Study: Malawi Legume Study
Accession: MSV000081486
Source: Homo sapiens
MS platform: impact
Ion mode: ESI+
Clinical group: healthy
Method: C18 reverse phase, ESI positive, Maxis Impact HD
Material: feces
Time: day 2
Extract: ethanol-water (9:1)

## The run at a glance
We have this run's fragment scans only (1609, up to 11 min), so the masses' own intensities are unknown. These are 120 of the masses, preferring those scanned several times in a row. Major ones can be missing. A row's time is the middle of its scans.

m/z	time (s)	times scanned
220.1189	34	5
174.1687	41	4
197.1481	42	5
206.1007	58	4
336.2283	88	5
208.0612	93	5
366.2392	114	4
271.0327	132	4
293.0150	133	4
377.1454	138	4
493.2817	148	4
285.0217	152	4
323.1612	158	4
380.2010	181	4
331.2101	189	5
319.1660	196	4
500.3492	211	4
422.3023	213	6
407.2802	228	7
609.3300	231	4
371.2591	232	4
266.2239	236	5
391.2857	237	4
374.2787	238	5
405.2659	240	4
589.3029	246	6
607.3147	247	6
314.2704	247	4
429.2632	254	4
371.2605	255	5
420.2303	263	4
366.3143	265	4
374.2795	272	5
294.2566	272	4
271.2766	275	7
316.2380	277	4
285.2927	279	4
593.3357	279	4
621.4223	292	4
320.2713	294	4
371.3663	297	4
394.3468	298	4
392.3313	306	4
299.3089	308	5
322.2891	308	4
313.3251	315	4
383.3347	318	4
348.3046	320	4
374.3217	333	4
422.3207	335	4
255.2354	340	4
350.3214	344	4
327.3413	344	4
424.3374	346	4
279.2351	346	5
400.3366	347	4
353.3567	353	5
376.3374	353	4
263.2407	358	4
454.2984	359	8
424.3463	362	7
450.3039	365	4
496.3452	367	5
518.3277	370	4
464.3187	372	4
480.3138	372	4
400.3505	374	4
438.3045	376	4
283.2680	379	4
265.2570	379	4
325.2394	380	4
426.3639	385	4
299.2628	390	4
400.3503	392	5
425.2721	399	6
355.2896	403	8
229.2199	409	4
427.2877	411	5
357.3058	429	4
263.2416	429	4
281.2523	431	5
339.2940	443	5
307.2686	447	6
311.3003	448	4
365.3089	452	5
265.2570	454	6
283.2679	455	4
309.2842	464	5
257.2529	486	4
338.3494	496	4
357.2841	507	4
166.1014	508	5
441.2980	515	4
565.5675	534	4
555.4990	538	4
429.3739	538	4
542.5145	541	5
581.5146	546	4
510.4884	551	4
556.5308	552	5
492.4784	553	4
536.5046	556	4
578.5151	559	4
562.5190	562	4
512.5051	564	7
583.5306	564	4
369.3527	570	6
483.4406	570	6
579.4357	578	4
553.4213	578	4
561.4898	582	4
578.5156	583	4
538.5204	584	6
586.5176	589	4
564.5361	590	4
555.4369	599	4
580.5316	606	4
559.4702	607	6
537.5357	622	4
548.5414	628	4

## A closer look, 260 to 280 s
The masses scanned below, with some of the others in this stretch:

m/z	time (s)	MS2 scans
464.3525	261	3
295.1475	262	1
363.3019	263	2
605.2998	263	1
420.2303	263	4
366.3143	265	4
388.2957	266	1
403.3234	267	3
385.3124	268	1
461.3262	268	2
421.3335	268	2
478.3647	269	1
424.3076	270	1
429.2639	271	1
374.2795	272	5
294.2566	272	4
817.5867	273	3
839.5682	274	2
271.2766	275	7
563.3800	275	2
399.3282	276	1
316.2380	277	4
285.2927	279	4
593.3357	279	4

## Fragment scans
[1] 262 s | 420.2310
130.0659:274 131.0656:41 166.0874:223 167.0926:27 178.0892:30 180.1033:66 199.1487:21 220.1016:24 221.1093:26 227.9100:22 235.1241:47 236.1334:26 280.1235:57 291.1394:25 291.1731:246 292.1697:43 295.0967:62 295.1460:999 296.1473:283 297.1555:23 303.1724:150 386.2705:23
Best ion formula, uncertain: C25H30N3O3+.
Annotated peaks: 292.1697 C20H22NO+ | 235.1241 C16H15N2+ | 180.1033 C10H14NO2+ | 166.0874 C9H12NO2+ | 130.0659 C9H8N+

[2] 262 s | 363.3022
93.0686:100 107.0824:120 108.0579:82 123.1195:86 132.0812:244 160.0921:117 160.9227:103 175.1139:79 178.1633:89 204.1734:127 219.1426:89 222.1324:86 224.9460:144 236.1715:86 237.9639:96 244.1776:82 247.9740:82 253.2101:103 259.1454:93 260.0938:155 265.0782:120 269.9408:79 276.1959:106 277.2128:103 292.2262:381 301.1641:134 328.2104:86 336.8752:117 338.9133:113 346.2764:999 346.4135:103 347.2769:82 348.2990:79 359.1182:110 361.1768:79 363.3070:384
Best ion formula, uncertain: C22H39N2O2+.
Annotated peaks: 346.2764 C22H36NO2+ (NH3 lost) | 292.2262 C18H30NO2+ (C4H9N lost) | 276.1959 C17H26NO2+ (C5H13N lost) | 204.1734 C14H22N+ | 132.0812 C9H10N+ | 107.0824 C3H11N2O2+ | 93.0686 C7H9+

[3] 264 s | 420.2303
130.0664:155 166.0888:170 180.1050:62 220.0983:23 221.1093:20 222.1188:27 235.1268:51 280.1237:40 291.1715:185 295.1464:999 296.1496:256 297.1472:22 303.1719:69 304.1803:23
Best ion formula, uncertain: C25H30N3O3+.
Annotated peaks: 291.1715 C16H23N2O3+ | 130.0664 C9H8N+

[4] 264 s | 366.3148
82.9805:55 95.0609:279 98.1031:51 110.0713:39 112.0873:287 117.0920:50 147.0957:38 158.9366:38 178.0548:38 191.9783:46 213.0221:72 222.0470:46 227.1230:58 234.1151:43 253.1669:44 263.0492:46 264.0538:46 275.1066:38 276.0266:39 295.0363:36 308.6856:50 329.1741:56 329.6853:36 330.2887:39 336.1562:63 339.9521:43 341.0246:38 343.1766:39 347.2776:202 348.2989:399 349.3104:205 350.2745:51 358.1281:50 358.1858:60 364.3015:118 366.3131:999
C21H40N3O2+; most likely C21H39N3O2 as [M+H]+. No structure assigned. A better scan would help confirm this.
Annotated peaks: 366.3131 C21H40N3O2+ (precursor) | 348.2989 C21H38N3O+ (H2O lost) | 330.2887 C21H36N3+ (2 H2O lost) | 117.0920 C6H13O2+ | 112.0873 C5H10N3+ | 110.0713 C5H8N3+ | 95.0609 C5H7N2+

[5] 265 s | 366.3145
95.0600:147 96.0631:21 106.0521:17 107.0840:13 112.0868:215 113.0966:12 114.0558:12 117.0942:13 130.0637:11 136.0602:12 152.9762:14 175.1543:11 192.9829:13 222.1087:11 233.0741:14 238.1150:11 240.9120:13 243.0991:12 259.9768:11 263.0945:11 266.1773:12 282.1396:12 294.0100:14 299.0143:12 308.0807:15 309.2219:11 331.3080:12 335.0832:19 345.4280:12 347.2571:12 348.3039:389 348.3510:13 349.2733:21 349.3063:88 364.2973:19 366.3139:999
C21H40N3O2+; most likely C21H39N3O2 as [M+H]+. No structure assigned.
Annotated peaks: 366.3139 C21H40N3O2+ (precursor) | 348.3039 C21H38N3O+ (H2O lost) | 112.0868 C5H10N3+ | 95.0600 C5H7N2+

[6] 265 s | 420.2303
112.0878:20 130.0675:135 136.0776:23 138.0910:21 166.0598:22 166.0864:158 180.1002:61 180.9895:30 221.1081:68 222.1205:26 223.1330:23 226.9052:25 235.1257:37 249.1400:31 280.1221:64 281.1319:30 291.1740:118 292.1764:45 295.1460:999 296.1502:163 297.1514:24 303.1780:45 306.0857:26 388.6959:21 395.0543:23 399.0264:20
Best ion formula, uncertain: C25H30N3O3+.
Annotated peaks: 291.1740 C21H23O+ | 221.1081 C15H13N2+ | 166.0864 C9H12NO2+

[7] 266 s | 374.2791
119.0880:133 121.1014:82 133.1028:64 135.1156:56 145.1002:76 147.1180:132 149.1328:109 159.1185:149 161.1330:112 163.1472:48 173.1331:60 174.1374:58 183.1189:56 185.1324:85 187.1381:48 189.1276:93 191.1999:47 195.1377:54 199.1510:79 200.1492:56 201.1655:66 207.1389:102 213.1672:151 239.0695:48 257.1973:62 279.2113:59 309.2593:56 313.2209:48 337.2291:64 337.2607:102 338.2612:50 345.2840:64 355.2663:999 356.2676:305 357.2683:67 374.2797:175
Fragments with one fitting formula: 173.1331 C13H17+, 161.1330 C12H17+, 149.1328 C11H17+, 147.1180 C11H15+, 121.1014 C9H13+.

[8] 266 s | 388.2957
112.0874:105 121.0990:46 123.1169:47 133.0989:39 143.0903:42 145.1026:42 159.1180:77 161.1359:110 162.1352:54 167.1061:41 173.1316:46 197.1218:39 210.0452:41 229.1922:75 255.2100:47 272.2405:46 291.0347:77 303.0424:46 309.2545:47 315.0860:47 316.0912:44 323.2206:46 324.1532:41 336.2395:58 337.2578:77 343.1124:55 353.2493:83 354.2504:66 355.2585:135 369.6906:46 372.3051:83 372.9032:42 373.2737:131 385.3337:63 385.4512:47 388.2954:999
Appears at about the same time as scan 4, and the two masses fit one molecule, C21H39N3O2, as [M+H]+ there and [M+Na]+ here. So this ion is probably C21H39N3NaO2+.

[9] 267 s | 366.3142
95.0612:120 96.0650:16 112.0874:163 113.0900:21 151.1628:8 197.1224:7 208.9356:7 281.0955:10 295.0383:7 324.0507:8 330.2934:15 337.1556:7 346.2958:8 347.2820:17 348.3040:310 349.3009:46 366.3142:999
C21H40N3O2+; most likely C21H39N3O2 as [M+H]+. No structure assigned. A better scan would help confirm this.
Annotated peaks: 366.3142 C21H40N3O2+ (precursor) | 348.3040 C21H38N3O+ (H2O lost) | 330.2934 C21H36N3+ (2 H2O lost) | 112.0874 C5H10N3+ | 95.0612 C5H7N2+

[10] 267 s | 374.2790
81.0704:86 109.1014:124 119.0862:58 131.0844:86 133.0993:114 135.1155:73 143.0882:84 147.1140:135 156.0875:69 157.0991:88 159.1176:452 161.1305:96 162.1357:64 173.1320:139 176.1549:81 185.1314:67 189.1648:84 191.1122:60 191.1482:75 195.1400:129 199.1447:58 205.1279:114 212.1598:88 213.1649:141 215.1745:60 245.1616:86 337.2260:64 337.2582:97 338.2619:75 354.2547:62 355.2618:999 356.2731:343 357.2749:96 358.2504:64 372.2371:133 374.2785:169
Fragments with one fitting formula: 159.1176 C12H15+, 119.0862 C9H11+, 109.1014 C8H13+, 81.0704 C6H9+.

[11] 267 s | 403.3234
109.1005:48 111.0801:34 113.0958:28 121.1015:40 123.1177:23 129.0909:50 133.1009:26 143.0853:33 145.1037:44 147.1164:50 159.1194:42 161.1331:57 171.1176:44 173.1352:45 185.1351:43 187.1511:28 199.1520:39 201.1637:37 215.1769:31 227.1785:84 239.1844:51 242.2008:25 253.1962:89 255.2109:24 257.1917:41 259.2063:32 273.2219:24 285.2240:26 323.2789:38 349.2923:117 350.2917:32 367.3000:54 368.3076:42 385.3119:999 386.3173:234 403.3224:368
Tentatively CC(CCC(O)CCO)C1CCC2C3C(O)CC4CC(O)CCC4(C)C3CC(O)C12C or a related isomer (C26H46O5, [M+H-2H2O]+). Class: Steroids and steroid derivatives.
Annotated peaks: 403.3224 C26H43O3+ (precursor) | 385.3119 C26H41O2+ (H2O lost) | 367.3000 C26H39O+ (2 H2O lost) | 349.2923 C26H37+ (3 H2O lost) | 257.1917 C18H25O+ | 227.1785 C17H23+ | 171.1176 C13H15+ | 161.1331 C12H17+ | 147.1164 C11H15+ | 129.0909 C7H13O2+ | 121.1015 C9H13+ | 109.1005 C8H13+

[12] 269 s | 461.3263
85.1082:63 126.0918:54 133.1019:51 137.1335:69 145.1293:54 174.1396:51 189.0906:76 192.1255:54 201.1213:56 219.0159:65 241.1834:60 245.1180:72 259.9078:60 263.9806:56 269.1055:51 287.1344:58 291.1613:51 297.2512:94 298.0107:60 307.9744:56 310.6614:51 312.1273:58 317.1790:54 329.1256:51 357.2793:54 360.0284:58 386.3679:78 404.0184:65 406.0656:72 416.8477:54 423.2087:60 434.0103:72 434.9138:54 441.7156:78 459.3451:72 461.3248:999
Best ion formula, uncertain: C28H45O5+. A better scan would help confirm this.

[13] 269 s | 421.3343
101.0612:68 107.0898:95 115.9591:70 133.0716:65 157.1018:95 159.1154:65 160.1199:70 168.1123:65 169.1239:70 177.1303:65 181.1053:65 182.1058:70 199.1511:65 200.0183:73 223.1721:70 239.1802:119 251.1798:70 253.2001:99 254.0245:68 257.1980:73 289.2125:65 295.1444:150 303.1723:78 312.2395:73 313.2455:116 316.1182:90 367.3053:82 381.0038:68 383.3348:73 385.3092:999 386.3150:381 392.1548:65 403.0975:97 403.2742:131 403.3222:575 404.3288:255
Comes out with scan 11, and together they fit one molecule, C26H46O5, as [M+H-2H2O]+ there and [M+H-H2O]+ here. That would make the ion C26H45O4+.
Structure candidates for C26H44O4 [M+H]+, most likely first: CCC1(O)CC2CC(O)CCC2(C)C2CCC3(C)C(C(C)CCC(=O)O)CCC3C21 (15%) | COC(=O)CCC(C)C1CCC2C3C(CCC12C)C1(C)CCC(O)CC1CC3(C)O (10%) | Obeticholic acid, CCC1C(O)C2C3CCC(C(C)CCC(=O)O)C3(C)CCC2C2(C)CCC(O)CC12 (7%) | not listed (68%)
Annotated peaks: 403.3222 C26H43O3+ (H2O lost) | 385.3092 C26H41O2+ (2 H2O lost) | 169.1239 C10H17O2+ | 157.1018 C12H13+ | 101.0612 C5H9O2+

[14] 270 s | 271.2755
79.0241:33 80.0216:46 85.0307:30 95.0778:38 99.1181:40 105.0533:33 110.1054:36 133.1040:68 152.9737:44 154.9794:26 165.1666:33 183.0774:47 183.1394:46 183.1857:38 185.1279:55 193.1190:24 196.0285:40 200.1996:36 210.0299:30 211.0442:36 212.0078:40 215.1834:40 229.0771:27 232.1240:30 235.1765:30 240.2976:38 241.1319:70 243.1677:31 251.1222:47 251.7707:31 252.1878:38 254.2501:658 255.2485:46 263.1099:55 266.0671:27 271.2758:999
Tentatively putrescine-C12:0, CCCCCCCCCCCC(=O)NCCCCN or a related isomer (C16H34N2O, [M+H]+).
Structure candidates for C16H34N2O [M+H]+, most likely first: putrescine-C12:0, CCCCCCCCCCCC(=O)NCCCCN (6%) | N-(2-aminoethyl)tetradecanamide, CCCCCCCCCCCCCC(=O)NCCN (5%) | not listed (89%)
Annotated peaks: 271.2758 C16H35N2O+ (precursor) | 254.2501 C16H32NO+ (NH3 lost) | 200.1996 C12H26NO+ (C4H9N lost) | 183.1857 C11H23N2+ (C5H12O lost) | 99.1181 C7H15+

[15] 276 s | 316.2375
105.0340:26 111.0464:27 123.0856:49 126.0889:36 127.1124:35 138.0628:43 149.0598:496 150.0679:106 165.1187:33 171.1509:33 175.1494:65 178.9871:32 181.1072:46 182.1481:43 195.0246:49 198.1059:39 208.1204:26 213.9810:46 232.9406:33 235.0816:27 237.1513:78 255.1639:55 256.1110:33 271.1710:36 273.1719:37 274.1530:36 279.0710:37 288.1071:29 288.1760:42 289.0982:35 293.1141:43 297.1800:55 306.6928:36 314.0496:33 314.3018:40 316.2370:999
Ion formula C17H31N3NaO+; adduct and structure open. Another ion of the same compound would help confirm this.

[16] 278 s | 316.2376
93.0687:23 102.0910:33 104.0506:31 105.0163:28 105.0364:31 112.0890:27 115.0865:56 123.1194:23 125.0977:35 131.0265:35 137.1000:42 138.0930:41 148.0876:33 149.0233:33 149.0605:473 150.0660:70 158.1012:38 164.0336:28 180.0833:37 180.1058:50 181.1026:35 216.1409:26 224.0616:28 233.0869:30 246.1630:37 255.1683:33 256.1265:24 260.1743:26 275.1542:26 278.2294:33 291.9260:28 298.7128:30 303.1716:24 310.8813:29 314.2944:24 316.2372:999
Best ion formula, uncertain: C17H31N3NaO+. Another ion of the same compound would help confirm this.

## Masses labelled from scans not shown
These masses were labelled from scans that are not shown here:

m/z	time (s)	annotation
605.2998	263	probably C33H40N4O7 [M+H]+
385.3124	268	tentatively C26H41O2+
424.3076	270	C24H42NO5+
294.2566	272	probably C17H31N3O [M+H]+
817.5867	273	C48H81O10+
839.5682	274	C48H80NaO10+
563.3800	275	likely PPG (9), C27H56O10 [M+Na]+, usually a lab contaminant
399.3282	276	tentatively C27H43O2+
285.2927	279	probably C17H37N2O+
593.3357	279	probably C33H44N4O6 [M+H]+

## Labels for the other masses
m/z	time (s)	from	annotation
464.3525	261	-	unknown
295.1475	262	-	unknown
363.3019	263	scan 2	tentatively C22H39N2O2+
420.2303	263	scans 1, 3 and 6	tentatively C25H30N3O3+
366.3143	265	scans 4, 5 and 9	probably C21H39N3O2 [M+H]+
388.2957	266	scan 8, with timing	probably [M+Na]+ of the molecule that gives 366.3143 (C21H39N3O2)
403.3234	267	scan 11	tentatively CC(CCC(O)CCO)C1CCC2C3C(O)CC4CC(O)CCC4(C)C3CC(O)C12C or an isomer, C26H46O5 [M+H-2H2O]+
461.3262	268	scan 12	tentatively C28H45O5+
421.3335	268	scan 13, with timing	probably [M+H-H2O]+ of the molecule that gives 403.3234 (C26H46O5)
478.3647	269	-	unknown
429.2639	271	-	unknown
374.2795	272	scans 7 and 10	unknown
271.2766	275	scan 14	tentatively putrescine-C12:0 or an isomer, C16H34N2O [M+H]+
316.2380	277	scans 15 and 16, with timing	probably [M+Na]+ of the molecule that gives 294.2566 (C17H31N3O)

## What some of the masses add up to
- At 265 s, 2 masses probably come from one molecule, C21H39N3O2: 366.3143 [M+H]+ and 388.2957 [M+Na]+.
- At 267 s, 2 masses probably come from one molecule, tentatively CC(CCC(O)CCO)C1CCC2C3C(O)CC4CC(O)CCC4(C)C3CC(O)C12C or an isomer (C26H46O5): 403.3234 [M+H-2H2O]+ and 421.3335 [M+H-H2O]+.
- At 272 s, 2 masses probably come from one molecule, C17H31N3O: 294.2566 [M+H]+ and 316.2380 [M+Na]+.